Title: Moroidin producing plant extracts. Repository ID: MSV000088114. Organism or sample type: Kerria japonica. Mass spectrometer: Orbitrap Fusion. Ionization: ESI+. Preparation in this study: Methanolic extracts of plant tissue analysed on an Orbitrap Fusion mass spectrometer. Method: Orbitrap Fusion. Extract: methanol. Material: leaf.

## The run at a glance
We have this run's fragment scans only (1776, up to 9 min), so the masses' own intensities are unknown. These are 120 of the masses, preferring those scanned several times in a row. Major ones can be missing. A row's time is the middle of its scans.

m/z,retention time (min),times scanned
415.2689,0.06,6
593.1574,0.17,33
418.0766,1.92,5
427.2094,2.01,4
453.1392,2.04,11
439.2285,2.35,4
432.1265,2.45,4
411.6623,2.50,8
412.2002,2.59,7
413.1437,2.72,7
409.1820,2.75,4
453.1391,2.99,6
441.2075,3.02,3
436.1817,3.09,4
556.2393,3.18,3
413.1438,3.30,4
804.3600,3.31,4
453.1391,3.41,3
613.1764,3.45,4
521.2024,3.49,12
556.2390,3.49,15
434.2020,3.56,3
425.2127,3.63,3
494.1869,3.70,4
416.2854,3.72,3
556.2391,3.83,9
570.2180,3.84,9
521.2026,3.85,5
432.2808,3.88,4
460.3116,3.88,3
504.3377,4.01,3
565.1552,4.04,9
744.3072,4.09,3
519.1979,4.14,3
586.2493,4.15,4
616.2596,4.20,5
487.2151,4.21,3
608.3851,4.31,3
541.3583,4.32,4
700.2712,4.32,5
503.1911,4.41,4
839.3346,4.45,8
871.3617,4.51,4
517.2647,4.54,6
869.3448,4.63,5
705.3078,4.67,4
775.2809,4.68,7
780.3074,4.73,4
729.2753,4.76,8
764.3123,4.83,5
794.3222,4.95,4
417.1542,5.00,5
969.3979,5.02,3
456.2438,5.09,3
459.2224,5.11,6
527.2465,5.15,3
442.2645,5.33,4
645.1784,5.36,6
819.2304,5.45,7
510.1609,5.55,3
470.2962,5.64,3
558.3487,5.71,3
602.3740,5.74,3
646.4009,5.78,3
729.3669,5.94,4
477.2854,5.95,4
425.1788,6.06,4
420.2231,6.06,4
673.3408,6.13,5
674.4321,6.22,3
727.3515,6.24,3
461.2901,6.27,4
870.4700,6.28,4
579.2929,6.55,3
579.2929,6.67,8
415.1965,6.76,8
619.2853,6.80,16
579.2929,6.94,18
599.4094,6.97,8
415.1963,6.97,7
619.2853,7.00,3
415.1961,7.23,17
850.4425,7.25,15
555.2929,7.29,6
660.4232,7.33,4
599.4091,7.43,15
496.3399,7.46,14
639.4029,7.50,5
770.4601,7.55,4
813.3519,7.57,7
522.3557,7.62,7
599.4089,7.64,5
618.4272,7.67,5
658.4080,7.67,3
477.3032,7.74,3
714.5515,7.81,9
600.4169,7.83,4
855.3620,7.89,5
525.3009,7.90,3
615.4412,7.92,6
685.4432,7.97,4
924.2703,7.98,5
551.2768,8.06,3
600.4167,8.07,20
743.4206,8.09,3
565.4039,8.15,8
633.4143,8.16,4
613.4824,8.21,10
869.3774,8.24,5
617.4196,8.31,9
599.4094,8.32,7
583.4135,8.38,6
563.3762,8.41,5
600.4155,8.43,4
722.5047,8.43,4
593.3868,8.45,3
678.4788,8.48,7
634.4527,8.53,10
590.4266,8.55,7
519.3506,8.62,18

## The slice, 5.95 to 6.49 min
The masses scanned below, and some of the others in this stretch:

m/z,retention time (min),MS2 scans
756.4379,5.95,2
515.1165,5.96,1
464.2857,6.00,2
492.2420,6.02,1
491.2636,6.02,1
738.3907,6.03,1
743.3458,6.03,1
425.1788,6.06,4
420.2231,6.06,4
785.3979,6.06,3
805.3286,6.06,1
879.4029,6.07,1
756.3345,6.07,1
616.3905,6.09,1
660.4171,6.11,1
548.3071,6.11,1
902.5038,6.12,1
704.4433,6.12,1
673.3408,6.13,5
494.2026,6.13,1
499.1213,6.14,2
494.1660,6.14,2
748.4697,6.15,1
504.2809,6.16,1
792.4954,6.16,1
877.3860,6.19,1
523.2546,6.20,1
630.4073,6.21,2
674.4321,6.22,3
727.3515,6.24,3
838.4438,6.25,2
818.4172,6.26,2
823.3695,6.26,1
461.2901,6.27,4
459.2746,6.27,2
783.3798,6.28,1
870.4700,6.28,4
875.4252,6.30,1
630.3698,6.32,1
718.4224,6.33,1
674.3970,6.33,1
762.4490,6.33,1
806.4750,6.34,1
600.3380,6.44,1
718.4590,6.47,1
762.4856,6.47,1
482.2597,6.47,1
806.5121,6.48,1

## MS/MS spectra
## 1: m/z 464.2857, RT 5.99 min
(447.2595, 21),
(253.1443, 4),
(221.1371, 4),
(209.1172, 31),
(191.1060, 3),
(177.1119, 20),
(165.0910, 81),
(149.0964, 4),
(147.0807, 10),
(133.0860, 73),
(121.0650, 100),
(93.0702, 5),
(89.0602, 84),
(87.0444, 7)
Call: [M+NH4]+ of C22H38O9; best candidate, uncertain: OCCOCCOCCOCCOCCOCCOCCOCCOc1ccccc1. Class: Phenol ethers.
Fragment ions: 87.0444: C4H7O2+; 89.0602: C4H9O2+; 93.0702: C7H9+; 121.0650: C8H9O+; 133.0860: C6H13O3+; 147.0807: C10H11O+; 149.0964: C10H13O+; 165.0910: C10H13O2+; 177.1119: C8H17O4+; 209.1172: C12H17O3+; 253.1443: C14H21O4+; 447.2595: C22H39O9+ (NH3 lost)
Ranked candidates for C22H38O9 [M+NH4]+: 0.68 OCCOCCOCCOCCOCCOCCOCCOCCOc1ccccc1; 0.32 none of these

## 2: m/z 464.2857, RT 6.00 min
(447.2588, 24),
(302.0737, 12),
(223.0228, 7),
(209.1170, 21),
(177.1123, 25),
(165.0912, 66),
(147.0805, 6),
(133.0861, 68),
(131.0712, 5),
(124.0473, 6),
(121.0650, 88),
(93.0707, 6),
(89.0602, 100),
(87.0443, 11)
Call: [M+NH4]+ of C22H38O9; best candidate, uncertain: OCCOCCOCCOCCOCCOCCOCCOCCOc1ccccc1. Class: Phenol ethers.
Fragment ions: 87.0443: C4H7O2+; 89.0602: C4H9O2+; 93.0707: C7H9+; 121.0650: C8H9O+; 131.0712: C6H11O3+; 133.0861: C6H13O3+; 147.0805: C10H11O+; 165.0912: C10H13O2+; 177.1123: C8H17O4+; 209.1170: C12H17O3+; 447.2588: C22H39O9+ (NH3 lost)
Ranked candidates for C22H38O9 [M+NH4]+: 0.68 OCCOCCOCCOCCOCCOCCOCCOCCOc1ccccc1; 0.32 none of these

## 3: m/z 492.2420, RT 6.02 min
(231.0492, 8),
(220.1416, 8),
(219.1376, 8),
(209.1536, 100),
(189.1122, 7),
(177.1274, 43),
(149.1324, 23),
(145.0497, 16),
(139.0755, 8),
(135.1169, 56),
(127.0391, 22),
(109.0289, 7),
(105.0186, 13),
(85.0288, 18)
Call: Ion C22H38NO11+, likely [M+NH4]+ of C22H34O11; structure open.
Fragment ions: 85.0288: C4H5O2+; 105.0186: C3H5O4+; 109.0289: C6H5O2+; 127.0391: C6H7O3+; 135.1169: C10H15+; 139.0755: C8H11O2+; 145.0497: C6H9O4+; 149.1324: C11H17+; 177.1274: C12H17O+; 189.1122: C9H17O4+; 209.1536: C13H21O2+; 219.1376: C14H19O2+; 231.0492: C9H11O7+
Ranked candidates for C22H34O11 [M+NH4]+: 0.15 CCC=CCC1C(CC(=O)OC)CCC1OC1OC(COC(=O)CC(=O)O)C(O)C(O)C1O (in silico); 0.85 none of these

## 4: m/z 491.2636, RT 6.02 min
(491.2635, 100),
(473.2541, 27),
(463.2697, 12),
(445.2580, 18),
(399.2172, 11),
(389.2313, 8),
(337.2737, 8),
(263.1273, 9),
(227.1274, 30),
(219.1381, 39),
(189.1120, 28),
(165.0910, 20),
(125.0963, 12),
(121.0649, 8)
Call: Tentative composition C27H39O8+.
Fragment ions: 121.0649: C8H9O+; 125.0963: C8H13O+; 165.0910: C10H13O2+; 189.1120: C9H17O4+; 219.1381: C14H19O2+; 227.1274: C12H19O4+; 263.1273: C15H19O4+; 399.2172: C24H31O5+ (C3H8O3 lost); 445.2580: C26H37O6+ (CH2O2 lost); 463.2697: C26H39O7+ (CO lost); 473.2541: C27H37O7+ (H2O lost); 491.2635: precursor

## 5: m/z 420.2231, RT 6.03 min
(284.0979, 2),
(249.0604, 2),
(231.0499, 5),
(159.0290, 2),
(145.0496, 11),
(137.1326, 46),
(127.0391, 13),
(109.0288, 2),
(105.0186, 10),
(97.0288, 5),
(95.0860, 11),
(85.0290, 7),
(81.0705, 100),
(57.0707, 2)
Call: Ion C19H34NO9+, likely [M+NH4]+ of C19H30O9; structure open.
Fragment ions: 81.0705: C6H9+; 85.0290: C4H5O2+; 95.0860: C7H11+; 97.0288: C5H5O2+; 105.0186: C3H5O4+; 127.0391: C6H7O3+; 137.1326: C10H17+; 145.0496: C6H9O4+; 231.0499: C9H11O7+ (C10H23NO2 lost)
Ranked candidates for C19H30O9 [M+NH4]+: 0.44 C=CC(C)(CCC=C(C)C)OC1OC(COC(=O)CC(=O)O)C(O)C(O)C1O; 0.33 CC(C)=CCCC(C)=CCOC1OC(COC(=O)CC(=O)O)C(O)C(O)C1O; 0.23 none of these

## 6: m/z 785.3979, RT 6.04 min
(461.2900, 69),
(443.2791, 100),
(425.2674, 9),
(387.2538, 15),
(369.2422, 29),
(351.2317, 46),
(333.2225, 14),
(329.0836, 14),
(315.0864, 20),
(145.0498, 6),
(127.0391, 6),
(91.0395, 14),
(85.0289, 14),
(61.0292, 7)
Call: Tentative composition C39H61O16+. Class: Steroids and steroid derivatives.
Fragment ions: 61.0292: C2H5O2+; 85.0289: C4H5O2+; 91.0395: C3H7O3+; 127.0391: C6H7O3+; 145.0498: C6H9O4+; 315.0864: C17H15O6+; 333.2225: C24H29O+; 351.2317: C24H31O2+; 369.2422: C24H33O3+; 387.2538: C24H35O4+; 443.2791: C27H39O5+; 461.2900: C27H41O6+

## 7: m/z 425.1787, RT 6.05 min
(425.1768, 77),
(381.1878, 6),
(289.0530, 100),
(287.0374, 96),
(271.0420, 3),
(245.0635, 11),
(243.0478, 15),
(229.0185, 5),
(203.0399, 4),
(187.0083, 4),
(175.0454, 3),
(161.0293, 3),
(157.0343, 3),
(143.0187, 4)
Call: Elutes with scan 5, and the two masses fit one molecule, C19H30O9, as [M+NH4]+ there and [M+Na]+ here. That would make the ion C19H30NaO9+.
Fragment ions: 243.0478: C8H12NaO7+ (C11H18O2 lost); 245.0635: C8H14NaO7+ (C11H16O2 lost); 287.0374: C9H12NaO9+ (C10H18 lost); 289.0530: C9H14NaO9+ (C10H16 lost); 381.1878: C18H30NaO7+ (CO2 lost); 425.1768: precursor
Ranked candidates for C19H30O9 [M+Na]+: 0.49 C=CC(C)(CCC=C(C)C)OC1OC(COC(=O)CC(=O)O)C(O)C(O)C1O; 0.18 CC(C)=CCCC(C)=CCOC1OC(COC(=O)CC(=O)O)C(O)C(O)C1O; 0.33 none of these

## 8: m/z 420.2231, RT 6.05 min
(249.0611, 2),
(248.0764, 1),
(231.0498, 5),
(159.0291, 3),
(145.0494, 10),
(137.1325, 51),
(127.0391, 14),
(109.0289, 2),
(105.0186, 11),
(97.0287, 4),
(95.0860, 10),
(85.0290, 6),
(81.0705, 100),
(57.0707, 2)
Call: Ion C19H34NO9+, likely [M+NH4]+ of C19H30O9; structure open.
Fragment ions: 81.0705: C6H9+; 85.0290: C4H5O2+; 95.0860: C7H11+; 97.0287: C5H5O2+; 105.0186: C3H5O4+; 127.0391: C6H7O3+; 137.1325: C10H17+; 145.0494: C6H9O4+; 231.0498: C9H11O7+ (C10H23NO2 lost)
Ranked candidates for C19H30O9 [M+NH4]+: 0.44 C=CC(C)(CCC=C(C)C)OC1OC(COC(=O)CC(=O)O)C(O)C(O)C1O; 0.33 CC(C)=CCCC(C)=CCOC1OC(COC(=O)CC(=O)O)C(O)C(O)C1O; 0.23 none of these

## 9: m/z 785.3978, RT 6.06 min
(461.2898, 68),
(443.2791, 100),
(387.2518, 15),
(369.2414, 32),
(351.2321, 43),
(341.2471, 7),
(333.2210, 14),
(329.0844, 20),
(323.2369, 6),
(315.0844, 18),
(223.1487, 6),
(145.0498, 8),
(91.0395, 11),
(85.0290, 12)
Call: Tentative composition C39H61O16+. Class: Steroids and steroid derivatives.
Fragment ions: 85.0290: C4H5O2+; 91.0395: C3H7O3+; 145.0498: C6H9O4+; 223.1487: C17H19+; 323.2369: C23H31O+; 333.2210: C24H29O+; 341.2471: C23H33O2+; 351.2321: C24H31O2+; 443.2791: C27H39O5+; 461.2898: C27H41O6+

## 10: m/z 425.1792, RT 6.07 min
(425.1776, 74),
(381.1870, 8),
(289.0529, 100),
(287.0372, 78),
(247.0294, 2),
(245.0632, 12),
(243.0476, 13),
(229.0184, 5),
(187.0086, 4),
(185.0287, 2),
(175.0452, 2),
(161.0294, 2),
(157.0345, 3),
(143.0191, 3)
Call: Elutes with scan 5, and the two masses fit one molecule, C19H30O9, as [M+NH4]+ there and [M+Na]+ here. That would make the ion C19H30NaO9+.
Fragment ions: 243.0476: C8H12NaO7+ (C11H18O2 lost); 245.0632: C8H14NaO7+ (C11H16O2 lost); 287.0372: C9H12NaO9+ (C10H18 lost); 289.0529: C9H14NaO9+ (C10H16 lost); 425.1776: precursor
Ranked candidates for C19H30O9 [M+Na]+: 0.49 C=CC(C)(CCC=C(C)C)OC1OC(COC(=O)CC(=O)O)C(O)C(O)C1O; 0.18 CC(C)=CCCC(C)=CCOC1OC(COC(=O)CC(=O)O)C(O)C(O)C1O; 0.33 none of these

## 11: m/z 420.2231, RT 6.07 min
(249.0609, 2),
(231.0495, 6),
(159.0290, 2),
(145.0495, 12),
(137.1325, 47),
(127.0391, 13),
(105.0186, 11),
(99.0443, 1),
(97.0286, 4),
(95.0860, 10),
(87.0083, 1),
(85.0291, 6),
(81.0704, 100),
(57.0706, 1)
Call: Ion C19H34NO9+, likely [M+NH4]+ of C19H30O9; structure open.
Fragment ions: 81.0704: C6H9+; 85.0291: C4H5O2+; 95.0860: C7H11+; 97.0286: C5H5O2+; 105.0186: C3H5O4+; 127.0391: C6H7O3+; 137.1325: C10H17+; 145.0495: C6H9O4+; 231.0495: C9H11O7+ (C10H23NO2 lost)
Ranked candidates for C19H30O9 [M+NH4]+: 0.44 C=CC(C)(CCC=C(C)C)OC1OC(COC(=O)CC(=O)O)C(O)C(O)C1O; 0.33 CC(C)=CCCC(C)=CCOC1OC(COC(=O)CC(=O)O)C(O)C(O)C1O; 0.23 none of these

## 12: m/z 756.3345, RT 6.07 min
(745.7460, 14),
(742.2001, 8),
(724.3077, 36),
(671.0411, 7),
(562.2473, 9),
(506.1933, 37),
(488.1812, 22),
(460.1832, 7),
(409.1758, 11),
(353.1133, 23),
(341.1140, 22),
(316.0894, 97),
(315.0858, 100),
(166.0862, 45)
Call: Neutral losses: CH4O to 724.3077.

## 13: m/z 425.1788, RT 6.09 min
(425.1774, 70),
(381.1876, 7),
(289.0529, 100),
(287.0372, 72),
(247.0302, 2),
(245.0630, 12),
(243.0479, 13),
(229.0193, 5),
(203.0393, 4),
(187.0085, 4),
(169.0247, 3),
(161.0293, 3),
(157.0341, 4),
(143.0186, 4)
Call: Appears at about the same time as scan 5, and together they fit one molecule, C19H30O9, as [M+NH4]+ there and [M+Na]+ here. That would make the ion C19H30NaO9+.
Fragment ions: 243.0479: C8H12NaO7+ (C11H18O2 lost); 245.0630: C8H14NaO7+ (C11H16O2 lost); 287.0372: C9H12NaO9+ (C10H18 lost); 289.0529: C9H14NaO9+ (C10H16 lost); 425.1774: precursor
Ranked candidates for C19H30O9 [M+Na]+: 0.49 C=CC(C)(CCC=C(C)C)OC1OC(COC(=O)CC(=O)O)C(O)C(O)C1O; 0.18 CC(C)=CCCC(C)=CCOC1OC(COC(=O)CC(=O)O)C(O)C(O)C1O; 0.33 none of these

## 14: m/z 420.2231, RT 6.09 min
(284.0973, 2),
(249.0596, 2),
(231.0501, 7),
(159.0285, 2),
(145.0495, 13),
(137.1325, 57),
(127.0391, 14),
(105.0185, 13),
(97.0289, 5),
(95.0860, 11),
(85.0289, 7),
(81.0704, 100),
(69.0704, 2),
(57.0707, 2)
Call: Ion C19H34NO9+, likely [M+NH4]+ of C19H30O9; structure open.
Fragment ions: 81.0704: C6H9+; 85.0289: C4H5O2+; 95.0860: C7H11+; 97.0289: C5H5O2+; 105.0185: C3H5O4+; 127.0391: C6H7O3+; 137.1325: C10H17+; 145.0495: C6H9O4+; 231.0501: C9H11O7+ (C10H23NO2 lost)
Ranked candidates for C19H30O9 [M+NH4]+: 0.44 C=CC(C)(CCC=C(C)C)OC1OC(COC(=O)CC(=O)O)C(O)C(O)C1O; 0.33 CC(C)=CCCC(C)=CCOC1OC(COC(=O)CC(=O)O)C(O)C(O)C1O; 0.23 none of these

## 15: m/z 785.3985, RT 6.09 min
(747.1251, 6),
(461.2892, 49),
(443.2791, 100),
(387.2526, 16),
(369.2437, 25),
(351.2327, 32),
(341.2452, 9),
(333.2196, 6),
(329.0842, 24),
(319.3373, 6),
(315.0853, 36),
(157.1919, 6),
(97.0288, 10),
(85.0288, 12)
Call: Tentative composition C39H61O16+. Class: Steroids and steroid derivatives.
Fragment ions: 85.0288: C4H5O2+; 97.0288: C5H5O2+; 351.2327: C24H31O2+; 369.2437: C24H33O3+; 387.2526: C24H35O4+; 443.2791: C27H39O5+; 461.2892: C27H41O6+

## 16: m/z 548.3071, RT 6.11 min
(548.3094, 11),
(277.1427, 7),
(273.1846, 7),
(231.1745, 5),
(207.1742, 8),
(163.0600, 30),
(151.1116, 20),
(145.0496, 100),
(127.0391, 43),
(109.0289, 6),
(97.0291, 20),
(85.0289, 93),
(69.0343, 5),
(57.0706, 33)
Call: Fragments with one fitting formula: 163.0600 C6H11O5+, 151.1116 C10H15O+, 145.0496 C6H9O4+, 127.0391 C6H7O3+, 109.0289 C6H5O2+, 85.0289 C4H5O2+. Possible markers: 163.0600 (hexose oxonium).

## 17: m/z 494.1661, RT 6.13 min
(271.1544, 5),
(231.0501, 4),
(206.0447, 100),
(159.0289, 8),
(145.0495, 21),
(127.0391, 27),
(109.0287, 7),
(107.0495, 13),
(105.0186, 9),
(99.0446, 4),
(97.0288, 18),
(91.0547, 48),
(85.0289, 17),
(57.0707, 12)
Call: Tentative composition C23H28NO11+.
Fragment ions: 57.0707: C4H9+; 85.0289: C4H5O2+; 91.0547: C7H7+; 97.0288: C5H5O2+; 105.0186: C3H5O4+; 107.0495: C7H7O+; 109.0287: C6H5O2+; 127.0391: C6H7O3+; 145.0495: C6H9O4+; 159.0289: C6H7O5+; 206.0447: C10H8NO4+; 271.1544: C14H23O5+

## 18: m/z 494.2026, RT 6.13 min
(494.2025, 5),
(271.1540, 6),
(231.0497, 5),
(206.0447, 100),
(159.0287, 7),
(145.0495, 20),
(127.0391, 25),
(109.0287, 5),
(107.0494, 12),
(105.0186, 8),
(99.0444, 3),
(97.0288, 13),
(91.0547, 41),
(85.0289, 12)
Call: Candidate ion formulas, none certain: C24H32NO10+ 0.59. Top candidate: [M+NH4]+ of C24H28O10. If C24H32NO10+: peaks explained: 271.1540 C14H23O5+, 231.0497 C9H11O7+, 206.0447 C10H8NO4+, 159.0287 C6H7O5+, 145.0495 C6H9O4+, 127.0391 C6H7O3+, 109.0287 C6H5O2+, 107.0494 C7H7O+, 105.0186 C3H5O4+, 97.0288 C5H5O2+, 91.0547 C7H7+, 85.0289 C4H5O2+.

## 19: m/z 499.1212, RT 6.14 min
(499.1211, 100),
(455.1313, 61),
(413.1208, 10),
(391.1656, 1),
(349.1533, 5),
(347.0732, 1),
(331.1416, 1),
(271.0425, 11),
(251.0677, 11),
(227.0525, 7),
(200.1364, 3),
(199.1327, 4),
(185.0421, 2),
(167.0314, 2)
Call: Ion C23H24NaO11+, likely [M+Na]+ of C23H24O11; structure open.
Fragment ions: 199.1327: C11H19O3+; 227.0525: C8H12NaO6+; 251.0677: C14H12NaO3+; 271.0425: C9H12NaO8+; 413.1208: C20H22NaO8+ (C3H2O3 lost); 455.1313: C22H24NaO9+ (CO2 lost); 499.1211: precursor
Ranked candidates for C23H24O11 [M+Na]+: 0.20 O=C(O)CC(=O)OCC1OC(Oc2ccccc2COC(=O)c2ccccc2)C(O)C(O)C1O (in silico); 0.80 none of these

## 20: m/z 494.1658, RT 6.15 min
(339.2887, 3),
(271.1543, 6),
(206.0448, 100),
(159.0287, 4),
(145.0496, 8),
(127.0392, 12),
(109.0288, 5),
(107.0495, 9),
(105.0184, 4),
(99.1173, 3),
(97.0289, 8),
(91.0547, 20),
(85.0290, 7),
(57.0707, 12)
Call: Appears at about the same time as scan 19, and together they fit one molecule, C23H24O11, as [M+Na]+ there and [M+NH4]+ here. The ion is then C23H28NO11+.
Fragment ions: 57.0707: C4H9+; 85.0290: C4H5O2+; 91.0547: C7H7+; 97.0289: C5H5O2+; 107.0495: C7H7O+; 109.0288: C6H5O2+; 127.0392: C6H7O3+; 145.0496: C6H9O4+; 206.0448: C10H8NO4+; 271.1543: C14H23O5+

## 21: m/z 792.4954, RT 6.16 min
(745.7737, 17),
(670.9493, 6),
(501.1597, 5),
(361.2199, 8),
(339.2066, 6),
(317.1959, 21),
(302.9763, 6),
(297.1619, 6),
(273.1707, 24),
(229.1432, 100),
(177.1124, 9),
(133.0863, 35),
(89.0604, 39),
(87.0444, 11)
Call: Ion C36H74NO17+, likely [M+NH4]+ of C36H70O17; structure open.
Fragment ions: 87.0444: C4H7O2+; 89.0604: C4H9O2+; 133.0863: C6H13O3+; 177.1124: C8H17O4+; 229.1432: C12H21O4+; 273.1707: C14H25O5+; 317.1959: C16H29O6+

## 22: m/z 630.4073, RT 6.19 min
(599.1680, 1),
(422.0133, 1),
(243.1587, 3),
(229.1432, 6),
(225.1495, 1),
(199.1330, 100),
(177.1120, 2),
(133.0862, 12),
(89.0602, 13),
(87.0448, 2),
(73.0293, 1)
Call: Tentative composition C29H60NO13+.
Fragment ions: 89.0602: C4H9O2+; 133.0862: C6H13O3+; 199.1330: C11H19O3+; 229.1432: C12H21O4+

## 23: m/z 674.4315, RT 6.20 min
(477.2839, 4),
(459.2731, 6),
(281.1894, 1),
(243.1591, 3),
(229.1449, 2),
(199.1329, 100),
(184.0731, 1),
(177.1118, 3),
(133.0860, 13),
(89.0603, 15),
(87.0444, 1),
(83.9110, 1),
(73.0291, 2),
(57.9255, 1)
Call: Ion C31H64NO14+, likely [M+NH4]+ of C31H60O14; structure open.
Fragment ions: 89.0603: C4H9O2+; 133.0860: C6H13O3+; 199.1329: C11H19O3+

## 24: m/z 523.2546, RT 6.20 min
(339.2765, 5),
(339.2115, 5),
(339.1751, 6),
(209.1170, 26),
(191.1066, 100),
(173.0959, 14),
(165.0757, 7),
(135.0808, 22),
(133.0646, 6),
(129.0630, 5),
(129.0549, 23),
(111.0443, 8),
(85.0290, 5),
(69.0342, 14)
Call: Fragments with one fitting formula: 173.0959 C12H13O+, 165.0757 C6H13O5+, 135.0808 C9H11O+, 133.0646 C9H9O+, 129.0549 C6H9O3+, 111.0443 C6H7O2+. Candidate ion formulas, none certain: C27H39O10+ 0.36; C28H35N4O6+ 0.10.

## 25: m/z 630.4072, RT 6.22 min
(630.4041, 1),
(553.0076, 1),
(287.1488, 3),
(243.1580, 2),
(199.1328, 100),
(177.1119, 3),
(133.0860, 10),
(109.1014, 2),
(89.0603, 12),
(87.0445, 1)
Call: Tentative composition C29H60NO13+.
Fragment ions: 89.0603: C4H9O2+; 133.0860: C6H13O3+; 199.1328: C11H19O3+; 630.4041: precursor

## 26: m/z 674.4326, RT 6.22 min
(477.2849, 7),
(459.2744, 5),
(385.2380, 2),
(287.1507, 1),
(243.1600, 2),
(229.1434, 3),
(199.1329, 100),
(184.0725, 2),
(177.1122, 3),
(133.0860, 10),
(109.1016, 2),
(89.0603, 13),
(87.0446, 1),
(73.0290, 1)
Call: Ion C31H64NO14+, likely [M+NH4]+ of C31H60O14; structure open.
Fragment ions: 89.0603: C4H9O2+; 133.0860: C6H13O3+; 199.1329: C11H19O3+

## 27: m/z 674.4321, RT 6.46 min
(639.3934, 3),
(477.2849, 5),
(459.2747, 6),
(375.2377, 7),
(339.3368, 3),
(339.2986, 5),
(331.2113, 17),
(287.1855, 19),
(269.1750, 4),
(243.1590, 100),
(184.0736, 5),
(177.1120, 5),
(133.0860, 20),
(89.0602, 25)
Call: Ion C31H64NO14+, likely [M+NH4]+ of C31H60O14; structure open.
Fragment ions: 89.0602: C4H9O2+; 133.0860: C6H13O3+; 177.1120: C8H17O4+; 243.1590: C13H23O4+; 287.1855: C15H27O5+; 331.2113: C17H31O6+
Ranked candidates for C31H60O14 [M+NH4]+: 0.09 O=C(O)CCCCCCCCCC(=O)OCCOCCOCCOCCOCCOCCOCCOCCOCCOCCO (in silico); 0.03 O=C(CCCCCCCCCC(=O)OCCOCCOCCOCCOCCOCCO)OCCOCCOCCOCCO (in silico); 0.88 none of these

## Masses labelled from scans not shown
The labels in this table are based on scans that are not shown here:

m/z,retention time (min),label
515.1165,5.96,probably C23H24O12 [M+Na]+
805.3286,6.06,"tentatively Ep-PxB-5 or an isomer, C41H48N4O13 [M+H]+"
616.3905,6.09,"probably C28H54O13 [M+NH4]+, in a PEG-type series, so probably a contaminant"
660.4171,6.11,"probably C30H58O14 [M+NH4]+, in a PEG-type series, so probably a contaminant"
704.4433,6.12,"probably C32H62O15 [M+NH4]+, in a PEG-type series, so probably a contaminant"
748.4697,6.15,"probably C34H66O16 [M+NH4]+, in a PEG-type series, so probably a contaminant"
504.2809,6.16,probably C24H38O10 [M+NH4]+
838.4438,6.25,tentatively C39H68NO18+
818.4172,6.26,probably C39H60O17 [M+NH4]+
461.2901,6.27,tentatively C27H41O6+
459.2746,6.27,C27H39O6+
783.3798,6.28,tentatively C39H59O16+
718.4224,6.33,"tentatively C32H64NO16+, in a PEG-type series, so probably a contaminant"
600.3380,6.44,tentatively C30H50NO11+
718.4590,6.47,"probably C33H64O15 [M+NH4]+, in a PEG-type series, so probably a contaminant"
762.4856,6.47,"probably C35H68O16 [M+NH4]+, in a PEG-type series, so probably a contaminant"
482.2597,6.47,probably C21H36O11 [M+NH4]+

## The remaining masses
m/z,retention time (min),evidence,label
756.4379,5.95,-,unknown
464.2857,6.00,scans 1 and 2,"tentatively OCCOCCOCCOCCOCCOCCOCCOCCOc1ccccc1, C22H38O9 [M+NH4]+, usually a lab contaminant"
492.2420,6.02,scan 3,probably C22H34O11 [M+NH4]+
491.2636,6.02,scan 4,tentatively C27H39O8+
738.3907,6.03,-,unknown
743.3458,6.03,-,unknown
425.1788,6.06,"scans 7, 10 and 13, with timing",probably [M+Na]+ of the molecule that gives 420.2231 (C19H30O9)
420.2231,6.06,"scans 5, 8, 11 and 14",probably C19H30O9 [M+NH4]+
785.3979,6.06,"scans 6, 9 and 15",tentatively C39H61O16+
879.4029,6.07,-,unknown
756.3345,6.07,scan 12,unknown
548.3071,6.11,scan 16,unknown
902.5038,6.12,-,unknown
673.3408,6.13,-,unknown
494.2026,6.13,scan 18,unknown
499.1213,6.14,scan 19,probably C23H24O11 [M+Na]+
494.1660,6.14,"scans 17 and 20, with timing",probably [M+NH4]+ of the molecule that gives 499.1213 (C23H24O11)
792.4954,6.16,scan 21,"probably C36H70O17 [M+NH4]+, in a PEG-type series, so probably a contaminant"
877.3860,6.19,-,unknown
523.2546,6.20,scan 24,unknown
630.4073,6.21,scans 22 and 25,"tentatively C29H60NO13+, in a PEG-type series, so probably a contaminant"
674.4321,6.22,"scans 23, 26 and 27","probably C31H60O14 [M+NH4]+, in a PEG-type series, so probably a contaminant"
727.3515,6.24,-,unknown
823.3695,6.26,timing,probably [M+Na]+ of the molecule that gives 818.4172 (C39H60O17)
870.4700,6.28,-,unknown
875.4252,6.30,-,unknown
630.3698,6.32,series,"likely an ethoxylated polymer, one of a series with steps of C2H4O"
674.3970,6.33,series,"likely an ethoxylated polymer, one of a series with steps of C2H4O"
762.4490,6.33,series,"likely an ethoxylated polymer, one of a series with steps of C2H4O"
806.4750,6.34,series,"likely an ethoxylated polymer, one of a series with steps of C2H4O"
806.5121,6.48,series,"likely an ethoxylated polymer, one of a series with steps of C2H4O"

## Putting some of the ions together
- At 6.06 min, 2 masses probably come from one molecule, C19H30O9: 420.2231 [M+NH4]+ and 425.1788 [M+Na]+.
- At 6.14 min, 2 masses probably come from one molecule, C23H24O11: 499.1213 [M+Na]+ and 494.1660 [M+NH4]+.
- At 6.26 min, 2 masses probably come from one molecule, C39H60O17: 818.4172 [M+NH4]+ and 823.3695 [M+Na]+.